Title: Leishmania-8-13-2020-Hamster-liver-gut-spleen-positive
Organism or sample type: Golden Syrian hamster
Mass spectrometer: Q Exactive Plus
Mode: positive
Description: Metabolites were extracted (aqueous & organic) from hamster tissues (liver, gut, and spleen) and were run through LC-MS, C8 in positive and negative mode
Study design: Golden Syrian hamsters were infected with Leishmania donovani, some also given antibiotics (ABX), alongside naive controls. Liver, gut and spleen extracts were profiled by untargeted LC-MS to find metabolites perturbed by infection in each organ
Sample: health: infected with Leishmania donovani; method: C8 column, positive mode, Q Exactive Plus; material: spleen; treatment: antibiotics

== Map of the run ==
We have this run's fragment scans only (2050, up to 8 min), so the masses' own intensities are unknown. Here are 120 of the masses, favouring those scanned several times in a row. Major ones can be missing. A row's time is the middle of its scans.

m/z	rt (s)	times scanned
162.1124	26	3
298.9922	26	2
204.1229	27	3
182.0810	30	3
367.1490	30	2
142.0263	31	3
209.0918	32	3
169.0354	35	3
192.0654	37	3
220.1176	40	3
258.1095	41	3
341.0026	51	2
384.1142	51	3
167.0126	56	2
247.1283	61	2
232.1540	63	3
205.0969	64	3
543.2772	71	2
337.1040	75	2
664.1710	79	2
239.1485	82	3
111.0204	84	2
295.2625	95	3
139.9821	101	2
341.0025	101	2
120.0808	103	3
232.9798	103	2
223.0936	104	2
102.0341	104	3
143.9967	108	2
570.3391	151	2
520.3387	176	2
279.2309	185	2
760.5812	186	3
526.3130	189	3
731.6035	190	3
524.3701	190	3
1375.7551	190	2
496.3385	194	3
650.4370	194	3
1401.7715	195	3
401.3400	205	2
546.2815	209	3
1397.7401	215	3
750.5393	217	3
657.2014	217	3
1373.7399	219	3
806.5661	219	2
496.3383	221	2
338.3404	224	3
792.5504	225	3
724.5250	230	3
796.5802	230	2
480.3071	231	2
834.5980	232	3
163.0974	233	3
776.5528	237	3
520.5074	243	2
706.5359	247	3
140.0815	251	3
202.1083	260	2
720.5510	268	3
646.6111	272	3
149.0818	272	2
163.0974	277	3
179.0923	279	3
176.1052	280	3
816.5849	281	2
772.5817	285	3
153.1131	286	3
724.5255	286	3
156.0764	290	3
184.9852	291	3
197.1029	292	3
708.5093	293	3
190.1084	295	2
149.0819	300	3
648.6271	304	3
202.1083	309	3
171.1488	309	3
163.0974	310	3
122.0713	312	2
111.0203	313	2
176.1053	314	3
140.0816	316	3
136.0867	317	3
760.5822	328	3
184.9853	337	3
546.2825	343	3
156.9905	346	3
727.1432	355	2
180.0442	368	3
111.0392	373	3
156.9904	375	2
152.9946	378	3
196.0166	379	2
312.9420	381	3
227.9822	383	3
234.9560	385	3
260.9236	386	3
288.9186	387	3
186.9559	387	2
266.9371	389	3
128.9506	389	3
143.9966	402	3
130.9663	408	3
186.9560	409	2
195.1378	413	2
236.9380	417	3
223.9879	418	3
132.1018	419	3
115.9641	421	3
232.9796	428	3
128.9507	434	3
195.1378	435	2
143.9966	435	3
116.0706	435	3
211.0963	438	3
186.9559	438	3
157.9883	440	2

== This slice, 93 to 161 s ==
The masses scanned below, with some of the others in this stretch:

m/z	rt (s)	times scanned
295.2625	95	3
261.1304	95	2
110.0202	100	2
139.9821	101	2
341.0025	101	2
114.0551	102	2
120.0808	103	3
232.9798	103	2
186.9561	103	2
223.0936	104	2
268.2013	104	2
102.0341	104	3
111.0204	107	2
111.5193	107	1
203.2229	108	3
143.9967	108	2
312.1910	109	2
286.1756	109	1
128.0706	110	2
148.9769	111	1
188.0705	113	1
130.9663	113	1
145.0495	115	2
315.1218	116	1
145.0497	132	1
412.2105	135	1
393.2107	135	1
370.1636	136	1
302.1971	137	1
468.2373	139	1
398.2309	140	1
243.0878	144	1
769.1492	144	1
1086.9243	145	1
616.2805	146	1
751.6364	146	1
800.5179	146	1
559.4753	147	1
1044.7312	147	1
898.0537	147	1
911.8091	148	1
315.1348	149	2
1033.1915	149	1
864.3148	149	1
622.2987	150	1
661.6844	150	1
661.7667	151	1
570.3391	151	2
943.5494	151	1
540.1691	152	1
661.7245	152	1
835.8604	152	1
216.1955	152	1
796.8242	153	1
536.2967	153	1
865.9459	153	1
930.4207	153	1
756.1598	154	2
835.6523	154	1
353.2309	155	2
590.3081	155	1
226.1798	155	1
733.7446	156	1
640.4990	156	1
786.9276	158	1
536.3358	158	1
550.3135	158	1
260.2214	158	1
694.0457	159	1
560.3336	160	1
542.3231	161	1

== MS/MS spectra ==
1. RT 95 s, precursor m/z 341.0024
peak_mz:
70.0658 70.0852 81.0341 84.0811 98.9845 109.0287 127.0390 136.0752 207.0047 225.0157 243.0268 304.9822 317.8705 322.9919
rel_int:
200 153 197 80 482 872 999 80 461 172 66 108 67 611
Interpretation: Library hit: Fosfructose; C6H14O12P2; [M+H]+; OC1C(COP(=O)(O)O)OC(O)(COP(=O)(O)O)C1O. Regioisomers cannot be ruled out by MS2.
Fragment ions:
322.9919 C6H13O11P2+ (H2O lost)
304.9822 C6H11O10P2+ (2 H2O lost)
127.0390 C6H7O3+
109.0287 C6H5O2+
98.9845 H4O4P+
81.0341 C5H5O+

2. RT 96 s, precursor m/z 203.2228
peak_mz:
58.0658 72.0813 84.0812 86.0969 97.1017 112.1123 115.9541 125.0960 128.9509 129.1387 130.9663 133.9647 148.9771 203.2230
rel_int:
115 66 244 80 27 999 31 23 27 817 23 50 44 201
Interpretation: C10H26N4, seen as [M+H]+. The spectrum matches Spermine, NCCCNCCCCNCCCN (MSI level 2). Belongs to Organic nitrogen compounds / Organonitrogen compounds.
Fragment ions:
203.2230 C10H27N4+ precursor
129.1387 C7H17N2+ (piece *CCCCNCCCN)
84.0812 C5H10N+
72.0813 C4H10N+
58.0658 C3H8N+

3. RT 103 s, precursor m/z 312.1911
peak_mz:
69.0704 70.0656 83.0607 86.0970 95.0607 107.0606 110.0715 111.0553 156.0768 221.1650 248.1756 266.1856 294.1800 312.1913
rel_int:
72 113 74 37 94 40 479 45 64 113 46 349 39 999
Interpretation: Ion C15H26N3O4+, likely [M+H]+ of C15H25N3O4; structure open. (p = 0.90).
Fragment ions:
312.1913 C15H26N3O4+ precursor
266.1856 C14H24N3O2+ (CH2O2 lost)
248.1756 C14H22N3O+ (CH2O2 + H2O lost)
221.1650 C13H21N2O+ (C2H5NO3 lost)
156.0768 C6H10N3O2+
111.0553 C5H7N2O+
110.0715 C5H8N3+
107.0606 C6H7N2+
95.0607 C5H7N2+
86.0970 C5H12N+
83.0607 C4H7N2+
70.0656 C4H8N+
69.0704 C5H9+
Ranked candidates for C15H25N3O4 [M+H]+:
0.29 CCCCCC1OC(O)CC1n1cnc(CC(N)C(=O)O)c1
0.04 O=C(CCCCCCCCO)NC(Cc1cnc[nH]1)C(=O)O (in silico)
0.67 other

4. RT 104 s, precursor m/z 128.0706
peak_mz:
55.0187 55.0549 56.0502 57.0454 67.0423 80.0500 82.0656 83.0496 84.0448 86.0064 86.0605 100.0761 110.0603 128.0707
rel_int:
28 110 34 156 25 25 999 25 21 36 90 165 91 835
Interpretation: The ion is C6H10NO2+. (p = 1.00).
Fragment ions:
128.0707 C6H10NO2+ precursor
110.0603 C6H8NO+ (H2O lost)
100.0761 C5H10NO+ (CO lost)
86.0605 C4H8NO+ (C2H2O lost)
82.0656 C5H8N+ (CH2O2 lost)
55.0549 C4H7+ (C2H3NO2 lost)

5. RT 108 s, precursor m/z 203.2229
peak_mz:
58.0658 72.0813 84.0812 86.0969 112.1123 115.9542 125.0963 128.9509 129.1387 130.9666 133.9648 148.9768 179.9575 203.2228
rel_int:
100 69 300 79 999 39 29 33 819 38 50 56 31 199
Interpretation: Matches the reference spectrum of Spermine. Formula C10H26N4, ion [M+H]+, structure NCCCNCCCCNCCCN. Compound class: Organic nitrogen compounds > Organonitrogen compounds.
Fragment ions:
203.2228 C10H27N4+ precursor
129.1387 C7H17N2+ (piece *CCCCNCCCN)
84.0812 C5H10N+
72.0813 C4H10N+
58.0658 C3H8N+

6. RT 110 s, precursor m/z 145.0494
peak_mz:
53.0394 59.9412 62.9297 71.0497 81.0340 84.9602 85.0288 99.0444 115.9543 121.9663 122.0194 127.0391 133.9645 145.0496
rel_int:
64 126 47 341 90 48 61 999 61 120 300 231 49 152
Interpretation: The ion is C6H9O4+. (p = 1.00).
Fragment ions:
145.0496 C6H9O4+ precursor
127.0391 C6H7O3+ (H2O lost)
99.0444 C5H7O2+ (CH2O2 lost)
85.0288 C4H5O2+ (C2H4O2 lost)
81.0340 C5H5O+ (CH2O2 + H2O lost)
71.0497 C4H7O+ (C2H2O3 lost)
53.0394 C4H5+ (C2H4O4 lost)

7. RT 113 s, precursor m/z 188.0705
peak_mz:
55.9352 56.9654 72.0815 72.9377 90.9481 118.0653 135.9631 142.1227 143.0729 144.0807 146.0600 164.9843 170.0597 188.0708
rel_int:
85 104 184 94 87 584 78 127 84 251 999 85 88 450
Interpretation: The ion is C11H10NO2+. (p = 1.00).
Fragment ions:
188.0708 C11H10NO2+ precursor
170.0597 C11H8NO+ (H2O lost)
146.0600 C9H8NO+ (C2H2O lost)
144.0807 C10H10N+ (CO2 lost)
118.0653 C8H8N+ (C3H2O2 lost)

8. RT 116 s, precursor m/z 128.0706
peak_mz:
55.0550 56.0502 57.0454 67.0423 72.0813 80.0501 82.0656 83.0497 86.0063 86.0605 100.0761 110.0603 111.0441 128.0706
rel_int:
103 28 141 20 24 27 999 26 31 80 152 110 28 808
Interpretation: The ion is C6H10NO2+. (p = 1.00).
Fragment ions:
128.0706 C6H10NO2+ precursor
110.0603 C6H8NO+ (H2O lost)
100.0761 C5H10NO+ (CO lost)
86.0605 C4H8NO+ (C2H2O lost)
82.0656 C5H8N+ (CH2O2 lost)
55.0550 C4H7+ (C2H3NO2 lost)

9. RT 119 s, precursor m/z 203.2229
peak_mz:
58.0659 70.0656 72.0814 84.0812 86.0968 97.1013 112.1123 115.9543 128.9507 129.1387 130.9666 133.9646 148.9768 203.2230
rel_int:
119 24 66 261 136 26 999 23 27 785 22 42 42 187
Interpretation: Spermine, C10H26N4, [M+H]+, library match (level 2). SMILES NCCCNCCCCNCCCN.
Fragment ions:
203.2230 C10H27N4+ precursor
129.1387 C7H17N2+ (piece *CCCCNCCCN)
84.0812 C5H10N+
72.0814 C4H10N+
70.0656 C4H8N+
58.0659 C3H8N+

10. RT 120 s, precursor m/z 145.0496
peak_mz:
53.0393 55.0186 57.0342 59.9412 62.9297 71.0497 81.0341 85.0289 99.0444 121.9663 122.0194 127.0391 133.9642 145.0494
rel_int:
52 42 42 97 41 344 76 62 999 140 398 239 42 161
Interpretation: The ion is C6H9O4+. (p = 1.00).
Fragment ions:
145.0494 C6H9O4+ precursor
127.0391 C6H7O3+ (H2O lost)
99.0444 C5H7O2+ (CH2O2 lost)
85.0289 C4H5O2+ (C2H4O2 lost)
81.0341 C5H5O+ (CH2O2 + H2O lost)
71.0497 C4H7O+ (C2H2O3 lost)
57.0342 C3H5O+ (C3H4O3 lost)
55.0186 C3H3O+ (C3H6O3 lost)
53.0393 C4H5+ (C2H4O4 lost)

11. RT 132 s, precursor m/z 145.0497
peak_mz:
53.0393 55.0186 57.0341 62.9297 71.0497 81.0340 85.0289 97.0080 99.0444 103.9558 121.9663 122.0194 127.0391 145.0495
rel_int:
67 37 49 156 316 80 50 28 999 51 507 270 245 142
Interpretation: The ion is C6H9O4+. (p = 0.99).
Fragment ions:
145.0495 C6H9O4+ precursor
127.0391 C6H7O3+ (H2O lost)
99.0444 C5H7O2+ (CH2O2 lost)
85.0289 C4H5O2+ (C2H4O2 lost)
81.0340 C5H5O+ (CH2O2 + H2O lost)
71.0497 C4H7O+ (C2H2O3 lost)
57.0341 C3H5O+ (C3H4O3 lost)
53.0393 C4H5+ (C2H4O4 lost)

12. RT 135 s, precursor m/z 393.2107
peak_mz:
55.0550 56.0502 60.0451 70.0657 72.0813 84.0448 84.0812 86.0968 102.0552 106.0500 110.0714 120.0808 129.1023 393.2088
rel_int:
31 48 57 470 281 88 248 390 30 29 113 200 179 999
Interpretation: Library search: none. No confident formula. Low-mass fragments fit 120.0808 C8H10N+, 110.0714 C5H8N3+, 106.0500 C3H8NO3+, 102.0552 C4H8NO2+, 86.0968 C5H12N+, 84.0812 C5H10N+, 84.0448 C4H6NO+, 72.0813 C4H10N+, 70.0657 C4H8N+, 60.0451 C2H6NO+, 56.0502 C3H6N+, 55.0550 C4H7+.

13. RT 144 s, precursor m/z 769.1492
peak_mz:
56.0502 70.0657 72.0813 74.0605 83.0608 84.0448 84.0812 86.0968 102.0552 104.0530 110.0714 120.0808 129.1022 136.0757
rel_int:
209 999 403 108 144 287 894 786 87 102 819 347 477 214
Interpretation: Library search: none. No confident formula. Low-mass fragments fit 120.0808 C8H10N+, 110.0714 C5H8N3+, 102.0552 C4H8NO2+, 86.0968 C5H12N+, 84.0812 C5H10N+, 84.0448 C4H6NO+, 83.0608 C4H7N2+, 74.0605 C3H8NO+, 72.0813 C4H10N+, 70.0657 C4H8N+, 56.0502 C3H6N+.

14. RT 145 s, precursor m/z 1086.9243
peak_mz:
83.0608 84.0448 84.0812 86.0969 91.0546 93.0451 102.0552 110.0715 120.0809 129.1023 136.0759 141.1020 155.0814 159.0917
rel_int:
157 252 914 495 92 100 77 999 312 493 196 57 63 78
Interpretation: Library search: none. No confident formula. Low-mass fragments fit 159.0917 C10H11N2+, 120.0809 C8H10N+, 110.0715 C5H8N3+, 102.0552 C4H8NO2+, 93.0451 C5H5N2+, 91.0546 C7H7+, 86.0969 C5H12N+, 84.0812 C5H10N+, 84.0448 C4H6NO+, 83.0608 C4H7N2+.

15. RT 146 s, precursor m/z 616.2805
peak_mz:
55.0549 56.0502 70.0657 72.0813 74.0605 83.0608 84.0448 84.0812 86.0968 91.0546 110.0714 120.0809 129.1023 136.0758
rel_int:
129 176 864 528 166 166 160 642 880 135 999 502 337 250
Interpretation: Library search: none. No confident formula. Low-mass fragments fit 120.0809 C8H10N+, 110.0714 C5H8N3+, 91.0546 C7H7+, 86.0968 C5H12N+, 84.0812 C5H10N+, 84.0448 C4H6NO+, 83.0608 C4H7N2+, 74.0605 C3H8NO+, 72.0813 C4H10N+, 70.0657 C4H8N+, 56.0502 C3H6N+, 55.0549 C4H7+.

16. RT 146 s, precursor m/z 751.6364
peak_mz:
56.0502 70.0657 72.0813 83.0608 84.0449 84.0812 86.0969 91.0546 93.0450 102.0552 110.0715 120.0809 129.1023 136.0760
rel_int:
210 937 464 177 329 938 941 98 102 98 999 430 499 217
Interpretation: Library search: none. No confident formula. Low-mass fragments fit 120.0809 C8H10N+, 102.0552 C4H8NO2+, 93.0450 C5H5N2+, 91.0546 C7H7+, 86.0969 C5H12N+, 84.0812 C5H10N+, 84.0449 C4H6NO+, 83.0608 C4H7N2+, 72.0813 C4H10N+, 70.0657 C4H8N+, 56.0502 C3H6N+.

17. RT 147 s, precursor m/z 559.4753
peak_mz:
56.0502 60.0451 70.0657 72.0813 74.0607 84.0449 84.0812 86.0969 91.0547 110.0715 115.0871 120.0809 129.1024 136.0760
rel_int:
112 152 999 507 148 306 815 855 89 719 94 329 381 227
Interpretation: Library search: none. No confident formula. Low-mass fragments fit 120.0809 C8H10N+, 115.0871 C5H11N2O+, 110.0715 C5H8N3+, 91.0547 C7H7+, 86.0969 C5H12N+, 84.0812 C5H10N+, 84.0449 C4H6NO+, 74.0607 C3H8NO+, 72.0813 C4H10N+, 70.0657 C4H8N+, 60.0451 C2H6NO+, 56.0502 C3H6N+.

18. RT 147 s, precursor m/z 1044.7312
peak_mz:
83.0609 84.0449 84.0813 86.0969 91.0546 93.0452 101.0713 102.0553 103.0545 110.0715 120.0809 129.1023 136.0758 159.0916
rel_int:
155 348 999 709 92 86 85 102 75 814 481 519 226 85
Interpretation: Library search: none. No confident formula. Low-mass fragments fit 159.0916 C10H11N2+, 120.0809 C8H10N+, 103.0545 C8H7+, 102.0553 C4H8NO2+, 101.0713 C4H9N2O+, 93.0452 C5H5N2+, 91.0546 C7H7+, 86.0969 C5H12N+, 84.0813 C5H10N+, 84.0449 C4H6NO+, 83.0609 C4H7N2+.

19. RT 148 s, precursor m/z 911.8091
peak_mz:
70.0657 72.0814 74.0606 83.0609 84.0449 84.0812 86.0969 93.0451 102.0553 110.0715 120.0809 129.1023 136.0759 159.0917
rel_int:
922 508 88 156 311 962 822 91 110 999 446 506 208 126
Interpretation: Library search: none. No confident formula. Low-mass fragments fit 159.0917 C10H11N2+, 120.0809 C8H10N+, 102.0553 C4H8NO2+, 93.0451 C5H5N2+, 86.0969 C5H12N+, 84.0812 C5H10N+, 84.0449 C4H6NO+, 83.0609 C4H7N2+, 74.0606 C3H8NO+, 72.0814 C4H10N+, 70.0657 C4H8N+.

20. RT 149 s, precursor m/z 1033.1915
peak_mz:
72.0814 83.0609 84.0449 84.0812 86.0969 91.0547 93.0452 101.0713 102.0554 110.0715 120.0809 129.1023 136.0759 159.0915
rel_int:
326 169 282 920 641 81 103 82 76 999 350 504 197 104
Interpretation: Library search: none. No confident formula. Low-mass fragments fit 159.0915 C10H11N2+, 120.0809 C8H10N+, 102.0554 C4H8NO2+, 101.0713 C4H9N2O+, 93.0452 C5H5N2+, 91.0547 C7H7+, 86.0969 C5H12N+, 84.0812 C5H10N+, 84.0449 C4H6NO+, 83.0609 C4H7N2+, 72.0814 C4H10N+.

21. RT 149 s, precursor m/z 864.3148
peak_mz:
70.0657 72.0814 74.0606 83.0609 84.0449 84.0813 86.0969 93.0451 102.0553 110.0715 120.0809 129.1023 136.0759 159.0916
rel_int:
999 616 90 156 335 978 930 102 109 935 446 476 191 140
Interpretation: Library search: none. No confident formula. Low-mass fragments fit 159.0916 C10H11N2+, 120.0809 C8H10N+, 102.0553 C4H8NO2+, 93.0451 C5H5N2+, 86.0969 C5H12N+, 84.0813 C5H10N+, 84.0449 C4H6NO+, 83.0609 C4H7N2+, 74.0606 C3H8NO+, 72.0814 C4H10N+, 70.0657 C4H8N+.

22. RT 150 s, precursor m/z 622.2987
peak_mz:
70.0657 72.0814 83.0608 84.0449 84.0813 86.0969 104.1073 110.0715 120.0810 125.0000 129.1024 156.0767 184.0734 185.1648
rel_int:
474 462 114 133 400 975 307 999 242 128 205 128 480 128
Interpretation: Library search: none. No confident formula. Low-mass fragments fit 156.0767 C6H10N3O2+, 120.0810 C8H10N+, 104.1073 C5H14NO+, 86.0969 C5H12N+, 84.0813 C5H10N+, 84.0449 C4H6NO+, 83.0608 C4H7N2+, 72.0814 C4H10N+, 70.0657 C4H8N+.

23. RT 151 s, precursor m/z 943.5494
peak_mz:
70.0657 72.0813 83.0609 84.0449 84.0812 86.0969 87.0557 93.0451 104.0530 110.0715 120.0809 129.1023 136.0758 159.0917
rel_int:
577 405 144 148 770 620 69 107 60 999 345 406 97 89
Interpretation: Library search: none. No confident formula. Low-mass fragments fit 159.0917 C10H11N2+, 120.0809 C8H10N+, 93.0451 C5H5N2+, 87.0557 C3H7N2O+, 86.0969 C5H12N+, 84.0812 C5H10N+, 84.0449 C4H6NO+, 83.0609 C4H7N2+, 72.0813 C4H10N+, 70.0657 C4H8N+.

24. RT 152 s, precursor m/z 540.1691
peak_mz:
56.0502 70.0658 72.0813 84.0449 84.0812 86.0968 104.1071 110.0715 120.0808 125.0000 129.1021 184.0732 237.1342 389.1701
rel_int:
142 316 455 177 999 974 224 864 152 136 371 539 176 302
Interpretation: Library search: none. No confident formula. Low-mass fragments fit 120.0808 C8H10N+, 110.0715 C5H8N3+, 104.1071 C5H14NO+, 86.0968 C5H12N+, 84.0812 C5H10N+, 84.0449 C4H6NO+, 72.0813 C4H10N+, 70.0658 C4H8N+, 56.0502 C3H6N+.

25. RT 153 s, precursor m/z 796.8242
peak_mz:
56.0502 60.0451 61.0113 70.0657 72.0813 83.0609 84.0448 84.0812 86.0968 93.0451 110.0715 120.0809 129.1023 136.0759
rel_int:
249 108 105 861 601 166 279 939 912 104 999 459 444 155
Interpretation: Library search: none. No confident formula. Low-mass fragments fit 120.0809 C8H10N+, 110.0715 C5H8N3+, 93.0451 C5H5N2+, 86.0968 C5H12N+, 84.0812 C5H10N+, 84.0448 C4H6NO+, 83.0609 C4H7N2+, 72.0813 C4H10N+, 70.0657 C4H8N+, 60.0451 C2H6NO+, 56.0502 C3H6N+.

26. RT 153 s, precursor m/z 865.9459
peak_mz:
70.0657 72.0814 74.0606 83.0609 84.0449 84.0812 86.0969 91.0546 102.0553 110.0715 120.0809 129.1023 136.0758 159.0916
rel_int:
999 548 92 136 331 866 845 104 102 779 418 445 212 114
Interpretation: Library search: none. No confident formula. Low-mass fragments fit 159.0916 C10H11N2+, 120.0809 C8H10N+, 102.0553 C4H8NO2+, 91.0546 C7H7+, 86.0969 C5H12N+, 84.0812 C5H10N+, 84.0449 C4H6NO+, 83.0609 C4H7N2+, 74.0606 C3H8NO+, 72.0814 C4H10N+, 70.0657 C4H8N+.

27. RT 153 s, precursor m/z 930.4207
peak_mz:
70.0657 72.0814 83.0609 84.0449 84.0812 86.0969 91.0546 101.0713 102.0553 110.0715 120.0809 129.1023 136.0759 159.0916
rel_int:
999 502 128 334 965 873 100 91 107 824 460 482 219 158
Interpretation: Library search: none. No confident formula. Low-mass fragments fit 159.0916 C10H11N2+, 120.0809 C8H10N+, 102.0553 C4H8NO2+, 101.0713 C4H9N2O+, 91.0546 C7H7+, 86.0969 C5H12N+, 84.0812 C5H10N+, 84.0449 C4H6NO+, 83.0609 C4H7N2+, 72.0814 C4H10N+, 70.0657 C4H8N+.

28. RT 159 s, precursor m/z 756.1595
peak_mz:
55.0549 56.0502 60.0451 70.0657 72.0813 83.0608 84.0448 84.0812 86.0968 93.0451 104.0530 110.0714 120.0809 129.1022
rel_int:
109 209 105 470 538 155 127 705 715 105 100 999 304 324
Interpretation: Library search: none. No confident formula. Low-mass fragments fit 120.0809 C8H10N+, 110.0714 C5H8N3+, 93.0451 C5H5N2+, 86.0968 C5H12N+, 84.0812 C5H10N+, 84.0448 C4H6NO+, 83.0608 C4H7N2+, 72.0813 C4H10N+, 70.0657 C4H8N+, 60.0451 C2H6NO+, 56.0502 C3H6N+, 55.0549 C4H7+.

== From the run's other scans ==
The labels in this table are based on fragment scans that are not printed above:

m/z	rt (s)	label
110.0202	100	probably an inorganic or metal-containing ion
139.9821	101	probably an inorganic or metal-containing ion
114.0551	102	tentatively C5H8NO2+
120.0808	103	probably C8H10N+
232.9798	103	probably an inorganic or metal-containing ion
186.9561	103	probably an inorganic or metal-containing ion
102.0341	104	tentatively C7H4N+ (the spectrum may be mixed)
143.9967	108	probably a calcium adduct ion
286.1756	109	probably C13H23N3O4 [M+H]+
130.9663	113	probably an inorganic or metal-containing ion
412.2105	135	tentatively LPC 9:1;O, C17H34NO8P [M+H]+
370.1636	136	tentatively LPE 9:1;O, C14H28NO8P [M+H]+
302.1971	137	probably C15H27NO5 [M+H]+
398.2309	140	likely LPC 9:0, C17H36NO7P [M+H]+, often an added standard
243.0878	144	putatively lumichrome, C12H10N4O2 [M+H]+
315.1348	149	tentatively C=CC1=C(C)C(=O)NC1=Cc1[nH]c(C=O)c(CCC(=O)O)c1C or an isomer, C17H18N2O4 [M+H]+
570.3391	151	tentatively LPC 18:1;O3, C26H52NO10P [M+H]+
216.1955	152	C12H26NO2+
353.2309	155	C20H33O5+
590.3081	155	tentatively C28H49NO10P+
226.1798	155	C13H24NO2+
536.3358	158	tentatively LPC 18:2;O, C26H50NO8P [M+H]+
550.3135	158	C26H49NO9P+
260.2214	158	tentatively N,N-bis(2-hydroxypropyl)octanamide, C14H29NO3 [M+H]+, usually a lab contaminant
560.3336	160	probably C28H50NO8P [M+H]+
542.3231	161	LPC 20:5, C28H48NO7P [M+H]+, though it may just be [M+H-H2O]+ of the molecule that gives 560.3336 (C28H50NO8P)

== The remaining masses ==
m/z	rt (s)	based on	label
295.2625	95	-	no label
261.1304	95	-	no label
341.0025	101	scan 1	putatively Fosfructose or an isomer, C6H14O12P2 [M+H]+
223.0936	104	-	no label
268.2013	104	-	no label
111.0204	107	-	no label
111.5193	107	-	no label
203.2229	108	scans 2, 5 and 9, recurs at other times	putatively Spermine, C10H26N4 [M+H]+ (perhaps background, or a peak's tail)
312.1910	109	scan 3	probably C15H25N3O4 [M+H]+
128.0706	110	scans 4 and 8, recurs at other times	C6H10NO2+ (perhaps background, or a peak's tail)
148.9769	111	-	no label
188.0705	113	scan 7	C11H10NO2+
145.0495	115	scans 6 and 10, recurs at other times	C6H9O4+ (perhaps background, or a peak's tail)
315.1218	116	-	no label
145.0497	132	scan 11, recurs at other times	C6H9O4+ (perhaps background, or a peak's tail)
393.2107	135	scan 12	no label
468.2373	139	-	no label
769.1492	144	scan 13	no label
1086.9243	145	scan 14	no label
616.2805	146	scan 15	no label
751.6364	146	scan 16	no label
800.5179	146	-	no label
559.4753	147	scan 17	no label
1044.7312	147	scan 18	no label
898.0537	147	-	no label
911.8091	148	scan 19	no label
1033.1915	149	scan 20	no label
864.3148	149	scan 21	no label
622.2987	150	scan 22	no label
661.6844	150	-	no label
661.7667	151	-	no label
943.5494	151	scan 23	no label
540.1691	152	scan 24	no label
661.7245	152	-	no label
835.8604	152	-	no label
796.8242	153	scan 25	no label
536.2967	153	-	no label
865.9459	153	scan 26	no label
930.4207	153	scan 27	no label
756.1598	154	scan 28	no label
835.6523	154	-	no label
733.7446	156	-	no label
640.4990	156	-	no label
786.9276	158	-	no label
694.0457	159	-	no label